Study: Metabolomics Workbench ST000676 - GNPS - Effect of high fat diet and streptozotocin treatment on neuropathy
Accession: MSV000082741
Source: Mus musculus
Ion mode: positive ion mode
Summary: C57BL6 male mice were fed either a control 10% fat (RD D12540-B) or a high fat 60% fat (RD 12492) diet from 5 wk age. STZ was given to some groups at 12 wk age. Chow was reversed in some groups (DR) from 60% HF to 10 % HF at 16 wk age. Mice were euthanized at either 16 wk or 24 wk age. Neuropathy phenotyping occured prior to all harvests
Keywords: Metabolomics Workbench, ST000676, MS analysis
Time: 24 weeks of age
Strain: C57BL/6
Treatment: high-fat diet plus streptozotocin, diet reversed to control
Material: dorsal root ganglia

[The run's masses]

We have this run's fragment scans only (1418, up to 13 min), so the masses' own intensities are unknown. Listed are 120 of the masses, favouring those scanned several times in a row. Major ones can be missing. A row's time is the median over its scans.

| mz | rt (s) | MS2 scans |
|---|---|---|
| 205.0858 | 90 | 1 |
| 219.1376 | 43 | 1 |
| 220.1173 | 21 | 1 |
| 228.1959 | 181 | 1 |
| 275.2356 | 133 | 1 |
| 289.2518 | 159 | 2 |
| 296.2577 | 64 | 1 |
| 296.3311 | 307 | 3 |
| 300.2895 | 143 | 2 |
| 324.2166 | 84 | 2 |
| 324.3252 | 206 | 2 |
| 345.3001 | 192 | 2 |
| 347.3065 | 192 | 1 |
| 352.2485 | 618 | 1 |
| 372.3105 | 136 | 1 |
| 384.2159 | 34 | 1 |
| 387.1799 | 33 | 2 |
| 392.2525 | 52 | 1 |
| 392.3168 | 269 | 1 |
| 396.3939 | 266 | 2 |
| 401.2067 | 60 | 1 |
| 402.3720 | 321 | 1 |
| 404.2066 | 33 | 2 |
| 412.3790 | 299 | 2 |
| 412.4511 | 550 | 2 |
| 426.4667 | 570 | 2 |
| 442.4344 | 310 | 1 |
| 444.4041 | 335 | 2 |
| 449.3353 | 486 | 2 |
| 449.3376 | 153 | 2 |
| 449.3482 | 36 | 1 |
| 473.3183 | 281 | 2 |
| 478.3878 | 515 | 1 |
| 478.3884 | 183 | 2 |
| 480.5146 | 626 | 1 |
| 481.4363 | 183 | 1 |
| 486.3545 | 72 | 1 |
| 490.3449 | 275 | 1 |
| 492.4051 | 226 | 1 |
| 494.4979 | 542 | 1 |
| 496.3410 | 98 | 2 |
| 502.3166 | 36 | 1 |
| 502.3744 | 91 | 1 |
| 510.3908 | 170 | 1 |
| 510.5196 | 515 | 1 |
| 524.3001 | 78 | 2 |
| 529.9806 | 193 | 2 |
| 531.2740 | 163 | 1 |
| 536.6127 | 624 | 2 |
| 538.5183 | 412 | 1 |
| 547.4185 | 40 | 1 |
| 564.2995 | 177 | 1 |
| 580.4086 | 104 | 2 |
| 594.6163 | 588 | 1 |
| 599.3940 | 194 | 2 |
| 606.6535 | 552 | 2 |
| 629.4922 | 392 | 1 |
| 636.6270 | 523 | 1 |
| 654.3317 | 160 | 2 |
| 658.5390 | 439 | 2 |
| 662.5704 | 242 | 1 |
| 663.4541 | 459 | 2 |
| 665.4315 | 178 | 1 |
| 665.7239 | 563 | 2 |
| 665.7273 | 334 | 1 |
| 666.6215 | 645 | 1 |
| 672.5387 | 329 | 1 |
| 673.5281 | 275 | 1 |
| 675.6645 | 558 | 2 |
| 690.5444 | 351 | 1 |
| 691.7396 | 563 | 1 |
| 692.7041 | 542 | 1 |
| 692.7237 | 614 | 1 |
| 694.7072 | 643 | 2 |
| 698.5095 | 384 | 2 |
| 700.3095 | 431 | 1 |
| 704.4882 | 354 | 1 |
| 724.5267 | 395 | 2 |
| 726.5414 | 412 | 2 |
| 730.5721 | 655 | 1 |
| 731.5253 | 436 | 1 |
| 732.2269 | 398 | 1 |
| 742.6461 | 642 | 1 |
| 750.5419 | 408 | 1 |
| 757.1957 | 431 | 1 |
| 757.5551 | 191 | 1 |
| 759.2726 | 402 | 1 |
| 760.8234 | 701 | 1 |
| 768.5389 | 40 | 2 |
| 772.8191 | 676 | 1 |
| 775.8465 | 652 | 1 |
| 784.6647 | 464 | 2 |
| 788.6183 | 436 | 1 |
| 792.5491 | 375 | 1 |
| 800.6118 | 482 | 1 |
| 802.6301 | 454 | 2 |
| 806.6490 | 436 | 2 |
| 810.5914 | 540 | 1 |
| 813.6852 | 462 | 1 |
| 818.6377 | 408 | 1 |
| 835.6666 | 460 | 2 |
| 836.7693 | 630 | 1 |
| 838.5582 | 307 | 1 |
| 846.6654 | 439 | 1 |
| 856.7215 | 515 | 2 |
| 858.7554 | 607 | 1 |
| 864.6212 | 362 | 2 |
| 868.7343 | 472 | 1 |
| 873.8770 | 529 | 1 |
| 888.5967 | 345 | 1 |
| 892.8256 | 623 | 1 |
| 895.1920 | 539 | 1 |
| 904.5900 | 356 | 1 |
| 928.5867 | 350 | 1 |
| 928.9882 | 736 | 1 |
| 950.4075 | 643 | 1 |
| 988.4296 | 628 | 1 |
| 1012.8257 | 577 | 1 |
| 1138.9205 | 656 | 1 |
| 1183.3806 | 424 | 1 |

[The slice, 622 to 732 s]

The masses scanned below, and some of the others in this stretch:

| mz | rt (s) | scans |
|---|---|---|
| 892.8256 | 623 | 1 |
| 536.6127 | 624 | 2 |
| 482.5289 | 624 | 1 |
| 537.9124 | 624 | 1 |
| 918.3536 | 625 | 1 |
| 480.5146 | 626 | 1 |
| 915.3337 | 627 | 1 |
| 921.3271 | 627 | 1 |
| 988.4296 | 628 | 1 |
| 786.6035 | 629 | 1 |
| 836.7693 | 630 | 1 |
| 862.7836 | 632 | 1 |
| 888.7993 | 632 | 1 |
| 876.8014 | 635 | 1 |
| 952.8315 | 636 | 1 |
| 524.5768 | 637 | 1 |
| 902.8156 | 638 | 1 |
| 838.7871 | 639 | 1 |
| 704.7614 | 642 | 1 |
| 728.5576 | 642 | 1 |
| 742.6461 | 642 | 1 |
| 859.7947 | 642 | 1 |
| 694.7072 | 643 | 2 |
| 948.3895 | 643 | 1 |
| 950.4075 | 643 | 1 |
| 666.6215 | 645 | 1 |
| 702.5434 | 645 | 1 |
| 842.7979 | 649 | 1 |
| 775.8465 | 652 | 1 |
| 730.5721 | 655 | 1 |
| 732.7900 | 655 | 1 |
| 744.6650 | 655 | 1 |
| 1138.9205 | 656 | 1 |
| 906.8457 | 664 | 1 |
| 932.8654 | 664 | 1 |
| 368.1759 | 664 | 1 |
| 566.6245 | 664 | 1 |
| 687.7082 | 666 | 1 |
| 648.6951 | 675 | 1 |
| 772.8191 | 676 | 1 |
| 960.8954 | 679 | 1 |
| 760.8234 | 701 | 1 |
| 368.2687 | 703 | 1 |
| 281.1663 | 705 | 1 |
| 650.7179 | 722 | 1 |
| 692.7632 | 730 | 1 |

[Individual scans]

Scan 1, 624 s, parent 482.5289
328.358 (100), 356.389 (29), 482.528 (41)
Composition C32H68NO+; not identified further. Confidence 0.99.
Peak formulas, by exact mass:
- 328.358 C21H46NO+
- 356.389 C23H50NO+
- 482.528 precursor

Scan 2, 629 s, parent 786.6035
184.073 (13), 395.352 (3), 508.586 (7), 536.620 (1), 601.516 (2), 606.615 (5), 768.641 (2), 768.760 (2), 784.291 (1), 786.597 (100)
Level 3: PC 36:2 | C44H84NO8P | [M+H]+.
Peak formulas, by exact mass:
- 184.073 C5H15NO4P+
- 395.352 C25H47O3+
- 508.586 C35H74N+
- 601.516 C39H69O4+
- 786.597 precursor

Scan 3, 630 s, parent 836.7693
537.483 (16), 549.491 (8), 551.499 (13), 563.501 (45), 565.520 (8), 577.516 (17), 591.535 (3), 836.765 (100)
Lipid: TG 49:1 (C52H98O6, [M+NH4]+). Sum composition; the individual chains are not resolved.
Peak formulas, by exact mass:
- 549.491 C35H65O4+
- 563.501 C36H67O4+
- 565.520 C36H69O4+
- 591.535 C38H71O4+
- 836.765 precursor

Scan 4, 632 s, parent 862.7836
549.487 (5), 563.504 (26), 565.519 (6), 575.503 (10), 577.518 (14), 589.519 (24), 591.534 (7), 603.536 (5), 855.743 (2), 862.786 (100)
Lipid: TG 51:2 (C54H100O6, [M+NH4]+).
Peak formulas, by exact mass:
- 549.487 C35H65O4+
- 563.504 C36H67O4+
- 565.519 C36H69O4+
- 575.503 C37H67O4+
- 577.518 C37H69O4+
- 589.519 C38H69O4+
- 591.534 C38H71O4+
- 603.536 C39H71O4+
- 862.786 precursor

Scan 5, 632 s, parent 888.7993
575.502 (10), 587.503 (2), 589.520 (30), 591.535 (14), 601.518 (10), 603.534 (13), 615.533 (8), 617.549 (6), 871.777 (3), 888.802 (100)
Level 3: TG 53:3 | C56H102O6 | [M+NH4]+.
Peak formulas, by exact mass:
- 575.502 C37H67O4+
- 587.503 C38H67O4+
- 589.520 C38H69O4+
- 591.535 C38H71O4+
- 601.518 C39H69O4+
- 603.534 C39H71O4+
- 615.533 C40H71O4+
- 617.549 C40H73O4+
- 871.777 C56H103O6+ (loss of NH3)
- 888.802 precursor

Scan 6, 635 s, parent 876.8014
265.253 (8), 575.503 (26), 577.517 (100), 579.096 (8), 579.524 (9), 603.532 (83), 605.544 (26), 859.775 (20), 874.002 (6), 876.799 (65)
Level 3: TG 52:2 | C55H102O6 | [M+NH4]+. Only the total of carbons and double bonds is known.
Peak formulas, by exact mass:
- 265.253 C18H33O+
- 575.503 C37H67O4+
- 577.517 C37H69O4+
- 603.532 C39H71O4+
- 859.775 C55H103O6+ (loss of NH3)
- 876.799 precursor

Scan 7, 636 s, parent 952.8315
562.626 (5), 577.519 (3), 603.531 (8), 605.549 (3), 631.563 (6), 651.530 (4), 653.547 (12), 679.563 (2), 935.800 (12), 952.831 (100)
Composition C61H110NO6+; not identified further. Confidence 1.00. Class: Glycerolipids.
Peak formulas, by exact mass:
- 562.626 C39H80N+
- 577.519 C37H69O4+
- 605.549 C39H73O4+
- 631.563 C41H75O4+
- 653.547 C43H73O4+
- 679.563 C45H75O4+
- 952.831 precursor

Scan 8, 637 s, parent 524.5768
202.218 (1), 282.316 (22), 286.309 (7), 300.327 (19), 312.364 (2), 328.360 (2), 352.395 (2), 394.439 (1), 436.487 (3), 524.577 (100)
Composition C35H74NO+; not identified further. Confidence 0.99.
Ranked candidates for C35H74NO [M]+:
- dihexadecyl-(2-hydroxyethyl)-methylazanium, CCCCCCCCCCCCCCCC[N+](C)(CCO)CCCCCCCCCCCCCCCC (0.06)
- CCCCCCCCCCCCCCCCC[N+](C)(O)CCCCCCCCCCCCCCCCC (in silico) (0.04)
- other (0.90)
Peak formulas, by exact mass:
- 202.218 C12H28NO+
- 282.316 C19H40N+
- 286.309 C18H40NO+
- 300.327 C19H42NO+
- 312.364 C21H46N+
- 328.360 C21H46NO+
- 352.395 C24H50N+
- 394.439 C27H56N+
- 436.487 C30H62N+ (loss of C5H12O)
- 524.577 precursor

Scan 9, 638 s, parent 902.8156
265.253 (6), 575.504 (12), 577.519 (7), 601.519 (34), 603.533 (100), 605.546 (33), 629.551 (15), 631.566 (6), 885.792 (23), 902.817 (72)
triacylglycerol; TG 54:3; C57H104O6; [M+NH4]+.
Peak formulas, by exact mass:
- 265.253 C18H33O+
- 575.504 C37H67O4+
- 577.519 C37H69O4+
- 601.519 C39H69O4+
- 603.533 C39H71O4+
- 629.551 C41H73O4+
- 631.566 C41H75O4+
- 885.792 C57H105O6+ (loss of NH3)
- 902.817 precursor

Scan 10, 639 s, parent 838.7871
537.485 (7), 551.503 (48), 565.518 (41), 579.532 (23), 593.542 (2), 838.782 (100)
[M+NH4]+ of TG 49:0, C52H100O6 (rule-based lipid annotation).
Peak formulas, by exact mass:
- 537.485 C34H65O4+
- 551.503 C35H67O4+
- 565.518 C36H69O4+
- 579.532 C37H71O4+
- 838.782 precursor

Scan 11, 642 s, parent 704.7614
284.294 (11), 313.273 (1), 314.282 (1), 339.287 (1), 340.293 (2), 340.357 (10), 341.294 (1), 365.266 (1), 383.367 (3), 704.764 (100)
Ranked ion formulas (unconfirmed): C48H98NO+ 0.45.

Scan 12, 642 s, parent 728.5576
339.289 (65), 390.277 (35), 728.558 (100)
C41H79NO7P+; most likely C41H78NO7P as [M+H]+. No structure assigned. Confidence 1.00. Class: Glycerophospholipids.
Peak formulas, by exact mass:
- 339.289 C21H39O3+
- 390.277 C20H41NO4P+
- 728.558 precursor

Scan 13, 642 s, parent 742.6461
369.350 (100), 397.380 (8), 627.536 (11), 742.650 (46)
CE 24:6, C51H80O2, [M+NH4]+; cholesteryl ester by its class-specific fragments.
Peak formulas, by exact mass:
- 369.350 C27H45+
- 627.536 C44H69NO+•
- 742.650 precursor

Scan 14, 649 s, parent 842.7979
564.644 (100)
Ion formula probably C55H104NO4+. Another ion of the same compound would help confirm this. Confidence 0.61.
Peak formulas, by exact mass:
- 564.644 C39H82N+

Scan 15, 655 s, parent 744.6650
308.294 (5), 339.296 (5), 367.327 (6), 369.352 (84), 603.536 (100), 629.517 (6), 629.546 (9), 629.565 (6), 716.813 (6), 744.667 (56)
Ion formula probably C51H86NO2+. Confidence 0.72.
Peak formulas, by exact mass:
- 308.294 C20H38NO+
- 369.352 C27H45+
- 603.536 C42H69NO+•
- 629.565 C45H73O+
- 744.667 precursor

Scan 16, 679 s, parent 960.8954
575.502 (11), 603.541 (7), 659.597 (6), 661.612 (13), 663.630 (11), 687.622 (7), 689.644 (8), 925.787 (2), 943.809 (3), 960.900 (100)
Composition C61H118NO6+; not identified further. Confidence 1.00. Class: Glycerolipids.
Peak formulas, by exact mass:
- 575.502 C37H67O4+
- 659.597 C43H79O4+
- 661.612 C43H81O4+
- 663.630 C43H83O4+
- 689.644 C45H85O4+
- 960.900 precursor

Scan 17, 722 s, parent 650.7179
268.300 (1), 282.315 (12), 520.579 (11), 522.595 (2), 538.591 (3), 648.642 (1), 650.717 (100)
Composition C44H92NO+; not identified further. Confidence 0.94.
Peak formulas, by exact mass:
- 268.300 C18H38N+
- 282.315 C19H40N+
- 520.579 C36H74N+
- 522.595 C36H76N+
- 538.591 C36H76NO+
- 650.717 precursor

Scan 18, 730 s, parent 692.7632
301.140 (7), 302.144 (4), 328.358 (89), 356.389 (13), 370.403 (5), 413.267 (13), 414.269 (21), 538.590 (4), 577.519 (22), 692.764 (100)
Ranked ion formulas (unconfirmed): C47H98NO+ 0.56. If C47H98NO+: fragments: 538.590 C36H76NO+, 370.403 C24H52NO+, 356.389 C23H50NO+, 328.358 C21H46NO+.

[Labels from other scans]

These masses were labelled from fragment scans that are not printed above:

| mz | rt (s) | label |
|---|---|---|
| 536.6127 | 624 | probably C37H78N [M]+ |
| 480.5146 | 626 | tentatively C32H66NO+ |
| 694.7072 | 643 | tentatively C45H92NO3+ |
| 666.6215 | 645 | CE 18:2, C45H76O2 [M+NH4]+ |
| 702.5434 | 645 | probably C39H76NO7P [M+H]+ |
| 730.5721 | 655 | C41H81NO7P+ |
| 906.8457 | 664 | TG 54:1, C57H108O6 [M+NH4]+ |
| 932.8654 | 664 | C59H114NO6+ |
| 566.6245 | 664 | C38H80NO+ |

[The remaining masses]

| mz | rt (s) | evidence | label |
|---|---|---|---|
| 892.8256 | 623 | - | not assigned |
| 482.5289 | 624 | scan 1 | C32H68NO+ |
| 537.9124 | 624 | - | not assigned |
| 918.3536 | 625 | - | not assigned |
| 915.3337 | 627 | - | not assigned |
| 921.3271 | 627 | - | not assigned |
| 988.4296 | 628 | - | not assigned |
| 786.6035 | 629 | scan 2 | PC 36:2, C44H84NO8P [M+H]+ |
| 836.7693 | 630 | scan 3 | TG 49:1, C52H98O6 [M+NH4]+ |
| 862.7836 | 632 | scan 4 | TG 51:2, C54H100O6 [M+NH4]+ |
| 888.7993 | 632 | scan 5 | TG 53:3, C56H102O6 [M+NH4]+ |
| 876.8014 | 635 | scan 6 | TG 52:2, C55H102O6 [M+NH4]+ |
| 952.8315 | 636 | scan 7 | C61H110NO6+ |
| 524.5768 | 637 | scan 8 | C35H74NO+ |
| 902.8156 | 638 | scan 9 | TG 54:3, C57H104O6 [M+NH4]+ |
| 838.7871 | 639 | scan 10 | TG 49:0, C52H100O6 [M+NH4]+ |
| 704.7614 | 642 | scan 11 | not assigned |
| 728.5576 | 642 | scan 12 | probably C41H78NO7P [M+H]+ |
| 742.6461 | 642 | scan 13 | CE 24:6, C51H80O2 [M+NH4]+ |
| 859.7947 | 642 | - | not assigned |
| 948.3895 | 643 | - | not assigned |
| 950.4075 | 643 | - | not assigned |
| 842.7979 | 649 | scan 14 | tentatively C55H104NO4+ |
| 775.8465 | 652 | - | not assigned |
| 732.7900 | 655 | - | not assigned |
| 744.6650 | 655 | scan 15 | tentatively C51H86NO2+ |
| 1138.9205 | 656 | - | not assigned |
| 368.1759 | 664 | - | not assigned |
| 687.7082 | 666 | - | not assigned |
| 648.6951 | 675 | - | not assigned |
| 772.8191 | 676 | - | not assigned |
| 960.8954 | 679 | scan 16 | C61H118NO6+ |
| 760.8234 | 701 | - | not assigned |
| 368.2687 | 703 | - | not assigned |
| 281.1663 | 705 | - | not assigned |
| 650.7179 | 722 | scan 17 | C44H92NO+ |
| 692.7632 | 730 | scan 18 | not assigned |